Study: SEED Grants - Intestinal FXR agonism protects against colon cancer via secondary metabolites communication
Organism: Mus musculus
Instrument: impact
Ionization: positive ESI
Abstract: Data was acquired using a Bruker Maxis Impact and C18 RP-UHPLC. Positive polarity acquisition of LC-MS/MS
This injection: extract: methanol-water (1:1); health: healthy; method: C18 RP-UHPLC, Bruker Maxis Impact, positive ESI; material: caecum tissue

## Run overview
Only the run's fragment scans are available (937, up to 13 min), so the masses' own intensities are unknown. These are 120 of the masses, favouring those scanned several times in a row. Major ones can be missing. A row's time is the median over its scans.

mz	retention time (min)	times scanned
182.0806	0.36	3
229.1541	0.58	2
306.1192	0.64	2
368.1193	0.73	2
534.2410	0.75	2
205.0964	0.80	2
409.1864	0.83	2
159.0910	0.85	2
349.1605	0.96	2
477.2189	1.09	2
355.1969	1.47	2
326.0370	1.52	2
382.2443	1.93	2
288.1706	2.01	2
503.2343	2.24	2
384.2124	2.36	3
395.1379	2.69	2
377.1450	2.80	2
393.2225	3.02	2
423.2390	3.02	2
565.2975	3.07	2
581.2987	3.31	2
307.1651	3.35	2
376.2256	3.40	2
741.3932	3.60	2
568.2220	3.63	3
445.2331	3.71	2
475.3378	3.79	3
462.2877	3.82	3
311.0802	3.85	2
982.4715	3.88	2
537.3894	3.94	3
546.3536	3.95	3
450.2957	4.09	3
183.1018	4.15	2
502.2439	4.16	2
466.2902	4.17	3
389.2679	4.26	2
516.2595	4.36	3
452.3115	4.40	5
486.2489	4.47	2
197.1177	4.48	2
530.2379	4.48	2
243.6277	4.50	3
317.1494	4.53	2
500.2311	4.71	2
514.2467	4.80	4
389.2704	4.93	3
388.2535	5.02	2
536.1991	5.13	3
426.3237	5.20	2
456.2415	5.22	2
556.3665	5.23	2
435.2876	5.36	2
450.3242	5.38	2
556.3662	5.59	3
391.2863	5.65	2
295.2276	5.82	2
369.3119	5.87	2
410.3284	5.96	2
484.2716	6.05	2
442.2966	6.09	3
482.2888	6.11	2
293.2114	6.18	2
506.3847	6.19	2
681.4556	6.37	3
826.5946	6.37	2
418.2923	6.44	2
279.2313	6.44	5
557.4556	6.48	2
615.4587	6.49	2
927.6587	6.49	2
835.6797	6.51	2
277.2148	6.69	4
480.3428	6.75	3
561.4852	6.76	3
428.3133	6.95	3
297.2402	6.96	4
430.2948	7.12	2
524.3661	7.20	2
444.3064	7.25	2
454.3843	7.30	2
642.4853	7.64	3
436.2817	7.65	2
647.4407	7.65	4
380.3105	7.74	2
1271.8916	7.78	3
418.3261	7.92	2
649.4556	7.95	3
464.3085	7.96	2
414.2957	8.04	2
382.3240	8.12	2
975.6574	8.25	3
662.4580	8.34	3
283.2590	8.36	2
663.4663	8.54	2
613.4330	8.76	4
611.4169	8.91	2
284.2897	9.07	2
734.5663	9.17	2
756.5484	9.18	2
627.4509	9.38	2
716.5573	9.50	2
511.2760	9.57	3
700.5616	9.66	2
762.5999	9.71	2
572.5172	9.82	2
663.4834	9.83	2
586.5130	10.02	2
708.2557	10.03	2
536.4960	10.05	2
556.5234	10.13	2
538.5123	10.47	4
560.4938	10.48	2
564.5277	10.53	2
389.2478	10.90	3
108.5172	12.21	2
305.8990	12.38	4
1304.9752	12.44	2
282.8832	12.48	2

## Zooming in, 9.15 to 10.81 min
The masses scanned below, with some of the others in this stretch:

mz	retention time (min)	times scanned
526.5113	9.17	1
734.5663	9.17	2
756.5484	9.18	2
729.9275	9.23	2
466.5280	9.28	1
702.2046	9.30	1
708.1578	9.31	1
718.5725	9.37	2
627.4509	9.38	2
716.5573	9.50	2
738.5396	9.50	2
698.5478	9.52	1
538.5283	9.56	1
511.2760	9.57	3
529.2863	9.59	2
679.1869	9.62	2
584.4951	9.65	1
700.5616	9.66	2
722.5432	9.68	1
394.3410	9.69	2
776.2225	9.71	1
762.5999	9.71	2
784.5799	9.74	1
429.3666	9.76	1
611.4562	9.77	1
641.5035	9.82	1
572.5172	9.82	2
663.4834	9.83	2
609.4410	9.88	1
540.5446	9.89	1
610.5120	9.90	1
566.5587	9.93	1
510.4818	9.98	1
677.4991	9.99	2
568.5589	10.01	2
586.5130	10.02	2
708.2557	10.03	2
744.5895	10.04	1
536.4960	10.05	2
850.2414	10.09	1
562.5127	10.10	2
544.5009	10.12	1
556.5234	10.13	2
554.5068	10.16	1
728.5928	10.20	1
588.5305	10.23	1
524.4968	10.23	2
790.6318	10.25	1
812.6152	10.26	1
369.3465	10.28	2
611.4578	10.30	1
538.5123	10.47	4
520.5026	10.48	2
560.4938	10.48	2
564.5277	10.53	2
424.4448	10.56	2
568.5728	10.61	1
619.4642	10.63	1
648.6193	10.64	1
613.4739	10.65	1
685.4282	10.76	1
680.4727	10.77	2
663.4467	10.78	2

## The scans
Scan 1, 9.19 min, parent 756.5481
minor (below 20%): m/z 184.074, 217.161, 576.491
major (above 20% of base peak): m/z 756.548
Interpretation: Ion C42H79NO8P+, likely [M+H]+ of C42H78NO8P; structure open.

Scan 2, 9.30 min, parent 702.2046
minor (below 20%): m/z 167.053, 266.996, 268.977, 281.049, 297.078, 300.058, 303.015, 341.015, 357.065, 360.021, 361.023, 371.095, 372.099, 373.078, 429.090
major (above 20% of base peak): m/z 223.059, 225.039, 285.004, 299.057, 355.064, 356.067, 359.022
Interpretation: Reads as siloxane background ion.

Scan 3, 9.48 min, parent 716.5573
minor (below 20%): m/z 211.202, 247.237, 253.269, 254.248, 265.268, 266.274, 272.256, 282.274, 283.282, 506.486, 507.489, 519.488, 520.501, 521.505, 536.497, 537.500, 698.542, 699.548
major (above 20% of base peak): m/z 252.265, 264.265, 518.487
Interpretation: Likely the lipid HexCer 34:1;O3 (C40H77NO9, [M+H]+). Some main peaks are unassigned, so the spectrum may be mixed.

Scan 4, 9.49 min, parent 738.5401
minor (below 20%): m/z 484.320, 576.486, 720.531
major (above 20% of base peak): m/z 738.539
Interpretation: Appears at about the same time as scan 3, and together they fit one molecule, C40H77NO9, as [M+H]+ there and [M+Na]+ here. Without that clue: A weak lead: PC O-34:5, C42H76NO7P, [M+H]+. This scan alone may not settle the call.
Peak assignments: 738.539 C42H77NO7P+ (precursor) | 720.531 C42H75NO6P+ loss of H2O

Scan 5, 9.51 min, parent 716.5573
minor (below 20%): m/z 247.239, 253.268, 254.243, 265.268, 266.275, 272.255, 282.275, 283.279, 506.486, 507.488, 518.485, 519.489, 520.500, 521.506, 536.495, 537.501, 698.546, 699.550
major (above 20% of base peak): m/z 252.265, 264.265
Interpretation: The ion is C40H78NO9+. Some main peaks are unassigned, so the spectrum may be mixed.

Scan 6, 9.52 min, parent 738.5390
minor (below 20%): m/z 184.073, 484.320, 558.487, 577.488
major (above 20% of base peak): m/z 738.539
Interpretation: Appears at about the same time as scan 3, and the two masses fit one molecule, C40H77NO9, as [M+H]+ there and [M+Na]+ here. Going by this scan only: A weak lead: PC O-34:5, C42H76NO7P, [M+H]+. This scan alone may not settle the call.
Peak assignments: 738.539 C42H77NO7P+ (precursor) | 558.487 C36H64NO3+ | 484.320 C26H47NO5P+ | 184.073 C5H15NO4P+

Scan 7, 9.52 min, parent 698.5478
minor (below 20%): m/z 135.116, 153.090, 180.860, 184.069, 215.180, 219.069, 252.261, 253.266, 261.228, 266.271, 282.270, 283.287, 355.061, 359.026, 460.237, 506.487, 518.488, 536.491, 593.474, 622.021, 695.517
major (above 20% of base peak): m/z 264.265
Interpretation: Appears at about the same time as scan 3, and together they fit one molecule, C40H77NO9, as [M+H]+ there and [M+H-H2O]+ here. The ion is then C40H76NO8+.
Peak assignments: 593.474 C36H65O6+ | 518.488 C34H64NO2+ | 506.487 C33H64NO2+ | 264.265 C18H34N+ | 215.180 C16H23+ | 153.090 C9H13O2+ | 135.116 C10H15+

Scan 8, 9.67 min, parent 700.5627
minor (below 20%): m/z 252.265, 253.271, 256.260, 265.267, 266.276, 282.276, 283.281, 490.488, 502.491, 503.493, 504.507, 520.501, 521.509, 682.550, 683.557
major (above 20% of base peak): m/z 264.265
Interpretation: Likely the lipid HexCer 34:1;O2 (C40H77NO8, [M+H]+). Some main peaks are unassigned, so the spectrum may be mixed.

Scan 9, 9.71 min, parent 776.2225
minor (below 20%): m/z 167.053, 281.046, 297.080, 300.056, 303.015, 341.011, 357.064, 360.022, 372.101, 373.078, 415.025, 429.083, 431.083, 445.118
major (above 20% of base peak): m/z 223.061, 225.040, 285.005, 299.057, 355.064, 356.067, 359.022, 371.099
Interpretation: Reads as siloxane background ion.

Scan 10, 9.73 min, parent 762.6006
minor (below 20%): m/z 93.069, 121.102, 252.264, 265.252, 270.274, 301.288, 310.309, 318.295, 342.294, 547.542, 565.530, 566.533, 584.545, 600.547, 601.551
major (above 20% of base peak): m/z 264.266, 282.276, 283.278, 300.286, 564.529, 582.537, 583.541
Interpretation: Tentative composition C42H84NO10+. This scan alone may not settle the call.
Peak assignments: 601.551 C40H73O3+ | 564.529 C36H70NO3+ | 310.309 C20H40NO+ | 300.286 C18H38NO2+ | 282.276 C18H36NO+ | 265.252 C18H33O+ | 264.266 C18H34N+ | 121.102 C9H13+

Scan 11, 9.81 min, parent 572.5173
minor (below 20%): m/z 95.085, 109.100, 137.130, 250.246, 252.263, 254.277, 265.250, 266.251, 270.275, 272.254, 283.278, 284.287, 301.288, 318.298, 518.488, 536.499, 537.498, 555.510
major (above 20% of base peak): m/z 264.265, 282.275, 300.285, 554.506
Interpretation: The ion is C34H70NO5+. Some main peaks are unassigned, so the spectrum may be mixed.

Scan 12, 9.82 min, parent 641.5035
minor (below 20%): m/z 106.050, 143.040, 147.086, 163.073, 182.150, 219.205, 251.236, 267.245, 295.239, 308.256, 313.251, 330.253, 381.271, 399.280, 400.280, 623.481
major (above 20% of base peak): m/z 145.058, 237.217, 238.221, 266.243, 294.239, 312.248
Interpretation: The ion is C36H69N2O7+. Some main peaks are unassigned, so the spectrum may be mixed.

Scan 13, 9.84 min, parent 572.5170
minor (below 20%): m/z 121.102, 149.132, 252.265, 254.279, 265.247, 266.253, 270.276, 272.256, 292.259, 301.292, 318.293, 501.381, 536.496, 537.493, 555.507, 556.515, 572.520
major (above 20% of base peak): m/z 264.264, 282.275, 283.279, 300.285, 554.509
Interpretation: The ion is C34H70NO5+. Some main peaks are unassigned, so the spectrum may be mixed.

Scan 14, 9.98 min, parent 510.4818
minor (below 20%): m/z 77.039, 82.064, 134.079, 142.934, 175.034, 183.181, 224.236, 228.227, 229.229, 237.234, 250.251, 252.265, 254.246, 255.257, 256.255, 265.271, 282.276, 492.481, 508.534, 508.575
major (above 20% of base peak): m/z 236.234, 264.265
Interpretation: A weak lead: Cer 32:1;O2, C32H63NO3, [M+H]+.
Peak assignments: 282.276 C18H36NO+ | 264.265 C18H34N+ | 254.246 C16H32NO+ | 252.265 C17H34N+ | 236.234 C16H30N+ | 224.236 C15H30N+

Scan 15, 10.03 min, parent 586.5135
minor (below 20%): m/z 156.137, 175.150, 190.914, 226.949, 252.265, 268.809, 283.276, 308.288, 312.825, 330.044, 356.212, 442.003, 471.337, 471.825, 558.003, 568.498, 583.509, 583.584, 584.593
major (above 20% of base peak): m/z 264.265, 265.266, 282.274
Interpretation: Tentative composition C38H68NO3+. This scan alone may not settle the call. Some main peaks are unassigned, so the spectrum may be mixed.

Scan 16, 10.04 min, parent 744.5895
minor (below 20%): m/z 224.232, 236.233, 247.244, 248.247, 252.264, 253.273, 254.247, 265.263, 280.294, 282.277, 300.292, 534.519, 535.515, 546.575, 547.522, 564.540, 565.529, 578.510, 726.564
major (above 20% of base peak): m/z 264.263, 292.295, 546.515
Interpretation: Tentative composition C42H83NO7P+. Some main peaks are unassigned, so the spectrum may be mixed.

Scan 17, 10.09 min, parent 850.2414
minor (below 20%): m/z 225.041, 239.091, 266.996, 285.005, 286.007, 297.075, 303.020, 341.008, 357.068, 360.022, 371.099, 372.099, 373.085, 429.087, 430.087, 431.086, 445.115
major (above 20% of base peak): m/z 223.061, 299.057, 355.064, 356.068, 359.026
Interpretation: Reads as siloxane background ion.

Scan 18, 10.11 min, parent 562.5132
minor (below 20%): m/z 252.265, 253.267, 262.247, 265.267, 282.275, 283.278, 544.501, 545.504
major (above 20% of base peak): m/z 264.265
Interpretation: The ion is C36H68NO3+. Some main peaks are unassigned, so the spectrum may be mixed.

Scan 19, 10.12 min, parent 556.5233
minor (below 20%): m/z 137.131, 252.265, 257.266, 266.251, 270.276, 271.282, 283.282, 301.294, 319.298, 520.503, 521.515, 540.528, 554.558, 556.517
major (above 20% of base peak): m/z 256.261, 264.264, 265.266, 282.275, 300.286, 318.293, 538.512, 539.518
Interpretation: The ion is C34H70NO4+. Some main peaks are unassigned, so the spectrum may be mixed.

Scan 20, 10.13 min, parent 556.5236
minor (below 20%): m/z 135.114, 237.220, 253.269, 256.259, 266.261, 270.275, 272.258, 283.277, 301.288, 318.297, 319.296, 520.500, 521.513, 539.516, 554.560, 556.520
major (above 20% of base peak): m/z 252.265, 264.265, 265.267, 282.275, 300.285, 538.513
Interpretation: The ion is C34H70NO4+. Some main peaks are unassigned, so the spectrum may be mixed.

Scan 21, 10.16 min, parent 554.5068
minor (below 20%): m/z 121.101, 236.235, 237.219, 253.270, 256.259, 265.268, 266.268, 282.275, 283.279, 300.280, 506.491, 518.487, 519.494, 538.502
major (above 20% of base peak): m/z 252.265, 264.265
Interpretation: The ion is C34H68NO4+. Some main peaks are unassigned, so the spectrum may be mixed.

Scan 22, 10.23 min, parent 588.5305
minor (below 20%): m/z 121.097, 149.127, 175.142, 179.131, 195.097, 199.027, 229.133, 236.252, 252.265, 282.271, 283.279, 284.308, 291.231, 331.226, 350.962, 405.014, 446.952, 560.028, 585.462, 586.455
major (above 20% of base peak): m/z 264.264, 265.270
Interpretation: Tentative composition C38H70NO3+. Some main peaks are unassigned, so the spectrum may be mixed.

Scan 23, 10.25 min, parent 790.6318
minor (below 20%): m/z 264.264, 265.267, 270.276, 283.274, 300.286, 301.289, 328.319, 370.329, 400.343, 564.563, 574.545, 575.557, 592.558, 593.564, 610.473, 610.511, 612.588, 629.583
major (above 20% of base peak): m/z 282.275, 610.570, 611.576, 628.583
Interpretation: A weak lead: HexCer 38:0;O4, C44H87NO10, [M+H]+.
Peak assignments: 629.583 C42H77O3+ | 628.583 C38H78NO5+ | 612.588 C38H78NO4+ | 610.570 C38H76NO4+ | 593.564 C42H73O+ | 574.545 C34H72NO5+ | 370.329 C22H44NO3+ | 328.319 C20H42NO2+ | 300.286 C18H38NO2+ | 270.276 C17H36NO+

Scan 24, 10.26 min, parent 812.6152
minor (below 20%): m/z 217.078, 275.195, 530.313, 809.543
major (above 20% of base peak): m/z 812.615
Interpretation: Comes out with scan 23, and the two masses fit one molecule, C44H87NO10, as [M+H]+ there and [M+Na]+ here. The ion is then C44H87NNaO10+.

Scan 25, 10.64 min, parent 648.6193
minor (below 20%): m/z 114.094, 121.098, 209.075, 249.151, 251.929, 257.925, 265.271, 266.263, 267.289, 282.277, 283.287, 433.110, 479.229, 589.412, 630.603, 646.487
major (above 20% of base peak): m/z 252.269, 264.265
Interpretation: A weak lead: Cer 42:2;O2, C42H81NO3, [M+H]+.
Peak assignments: 282.277 C18H36NO+ | 264.265 C18H34N+ | 252.269 C17H34N+

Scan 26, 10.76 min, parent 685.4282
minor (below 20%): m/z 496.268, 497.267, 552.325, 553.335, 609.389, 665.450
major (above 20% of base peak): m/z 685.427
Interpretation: Tentative composition C42H63NaO4P+. Another ion of the same compound would help confirm this.

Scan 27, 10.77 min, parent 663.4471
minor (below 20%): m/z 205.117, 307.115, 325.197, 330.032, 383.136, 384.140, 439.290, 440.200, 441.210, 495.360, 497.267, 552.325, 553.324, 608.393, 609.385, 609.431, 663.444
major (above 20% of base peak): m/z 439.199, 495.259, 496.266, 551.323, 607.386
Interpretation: [M+H]+ of C42H63O4P, probably Tris(2,4-di-tert-butylphenyl)phosphate, CC(C)(C)c1ccc(OP(=O)(Oc2ccc(C(C)(C)C)cc2C(C)(C)C)Oc2ccc(C(C)(C)C)cc2C(C)(C)C)c(C(C)(C)C)c1.
Structure candidates for C42H63O4P [M+H]+, most likely first: Tris(2,4-di-tert-butylphenyl)phosphate, CC(C)(C)c1ccc(OP(=O)(Oc2ccc(C(C)(C)C)cc2C(C)(C)C)Oc2ccc(C(C)(C)C)cc2C(C)(C)C)c(C(C)(C)C)c1, p=0.84 | not listed, p=0.16
Peak assignments: 607.386 C38H56O4P+ loss of C4H8 | 551.323 C34H48O4P+ | 495.259 C30H40O4P+ | 439.199 C26H32O4P+ | 383.136 C22H24O4P+

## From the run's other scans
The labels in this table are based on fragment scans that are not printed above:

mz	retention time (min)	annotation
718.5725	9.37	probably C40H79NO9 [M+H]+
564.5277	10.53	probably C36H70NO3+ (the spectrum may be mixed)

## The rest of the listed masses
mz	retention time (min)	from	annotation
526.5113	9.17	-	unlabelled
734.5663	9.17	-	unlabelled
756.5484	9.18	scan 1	probably C42H78NO8P [M+H]+
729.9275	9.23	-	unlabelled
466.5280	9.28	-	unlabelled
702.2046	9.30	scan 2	probably a siloxane background ion
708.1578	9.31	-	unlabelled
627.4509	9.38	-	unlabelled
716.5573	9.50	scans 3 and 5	likely HexCer 34:1;O3, C40H77NO9 [M+H]+ (the spectrum may be mixed)
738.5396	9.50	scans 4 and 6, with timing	tentatively PC O-34:5, C42H76NO7P [M+H]+, though it may just be [M+Na]+ of the molecule that gives 716.5573 (likely HexCer 34:1;O3)
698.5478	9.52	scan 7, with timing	probably [M+H-H2O]+ of the molecule that gives 716.5573 (likely HexCer 34:1;O3)
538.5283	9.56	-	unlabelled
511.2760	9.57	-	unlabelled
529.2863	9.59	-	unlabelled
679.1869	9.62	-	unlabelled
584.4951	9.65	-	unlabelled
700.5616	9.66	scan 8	likely HexCer 34:1;O2, C40H77NO8 [M+H]+ (the spectrum may be mixed)
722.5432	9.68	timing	probably [M+Na]+ of the molecule that gives 700.5616 (likely HexCer 34:1;O2)
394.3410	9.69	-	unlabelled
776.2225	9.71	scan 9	probably a siloxane background ion
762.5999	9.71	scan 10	tentatively C42H84NO10+
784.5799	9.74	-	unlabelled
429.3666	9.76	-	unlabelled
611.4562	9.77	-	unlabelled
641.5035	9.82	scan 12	probably C36H69N2O7+ (the spectrum may be mixed)
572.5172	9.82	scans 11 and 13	probably C34H70NO5+ (the spectrum may be mixed)
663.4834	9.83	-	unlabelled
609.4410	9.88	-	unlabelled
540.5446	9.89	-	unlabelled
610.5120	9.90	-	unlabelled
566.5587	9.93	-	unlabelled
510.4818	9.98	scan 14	tentatively Cer 32:1;O2, C32H63NO3 [M+H]+
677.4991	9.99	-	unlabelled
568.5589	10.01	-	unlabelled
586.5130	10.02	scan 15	tentatively C38H68NO3+ (the spectrum may be mixed)
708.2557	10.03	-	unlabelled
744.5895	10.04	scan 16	tentatively C42H83NO7P+ (the spectrum may be mixed)
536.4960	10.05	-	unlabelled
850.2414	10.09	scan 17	probably a siloxane background ion
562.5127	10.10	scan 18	probably C36H68NO3+ (the spectrum may be mixed)
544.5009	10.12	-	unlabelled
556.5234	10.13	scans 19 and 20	probably C34H70NO4+ (the spectrum may be mixed)
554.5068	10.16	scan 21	probably C34H68NO4+ (the spectrum may be mixed)
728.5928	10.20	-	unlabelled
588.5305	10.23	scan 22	tentatively C38H70NO3+ (the spectrum may be mixed)
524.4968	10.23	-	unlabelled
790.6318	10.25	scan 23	tentatively HexCer 38:0;O4, C44H87NO10 [M+H]+
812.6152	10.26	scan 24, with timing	probably [M+Na]+ of the molecule that gives 790.6318 (tentatively HexCer 38:0;O4)
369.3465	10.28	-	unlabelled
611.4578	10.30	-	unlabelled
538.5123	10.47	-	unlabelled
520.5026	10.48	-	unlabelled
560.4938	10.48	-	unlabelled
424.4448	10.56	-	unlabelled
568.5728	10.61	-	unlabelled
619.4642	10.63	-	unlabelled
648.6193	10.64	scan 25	tentatively Cer 42:2;O2, C42H81NO3 [M+H]+
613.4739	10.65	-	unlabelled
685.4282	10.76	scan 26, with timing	probably [M+Na]+ of the molecule that gives 663.4467 (likely Tris(2,4-di-tert-butylphenyl)phosphate), usually a lab contaminant
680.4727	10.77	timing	probably [M+NH4]+ of the molecule that gives 663.4467 (likely Tris(2,4-di-tert-butylphenyl)phosphate), usually a lab contaminant
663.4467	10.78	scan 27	likely Tris(2,4-di-tert-butylphenyl)phosphate, C42H63O4P [M+H]+, usually a lab contaminant

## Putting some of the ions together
- At 9.50 min, 2 masses probably come from one molecule, likely HexCer 34:1;O3 (C40H77NO9): 716.5573 [M+H]+ and 698.5478 [M+H-H2O]+.
- At 9.66 min, 2 masses probably come from one molecule, likely HexCer 34:1;O2 (C40H77NO8): 700.5616 [M+H]+ and 722.5432 [M+Na]+.
- At 10.25 min, 2 masses probably come from one molecule, tentatively HexCer 38:0;O4 (C44H87NO10): 790.6318 [M+H]+ and 812.6152 [M+Na]+.
- At 10.78 min, 3 masses probably come from one molecule, likely Tris(2,4-di-tert-butylphenyl)phosphate (C42H63O4P), usually a lab contaminant: 663.4467 [M+H]+, 685.4282 [M+Na]+ and 680.4727 [M+NH4]+.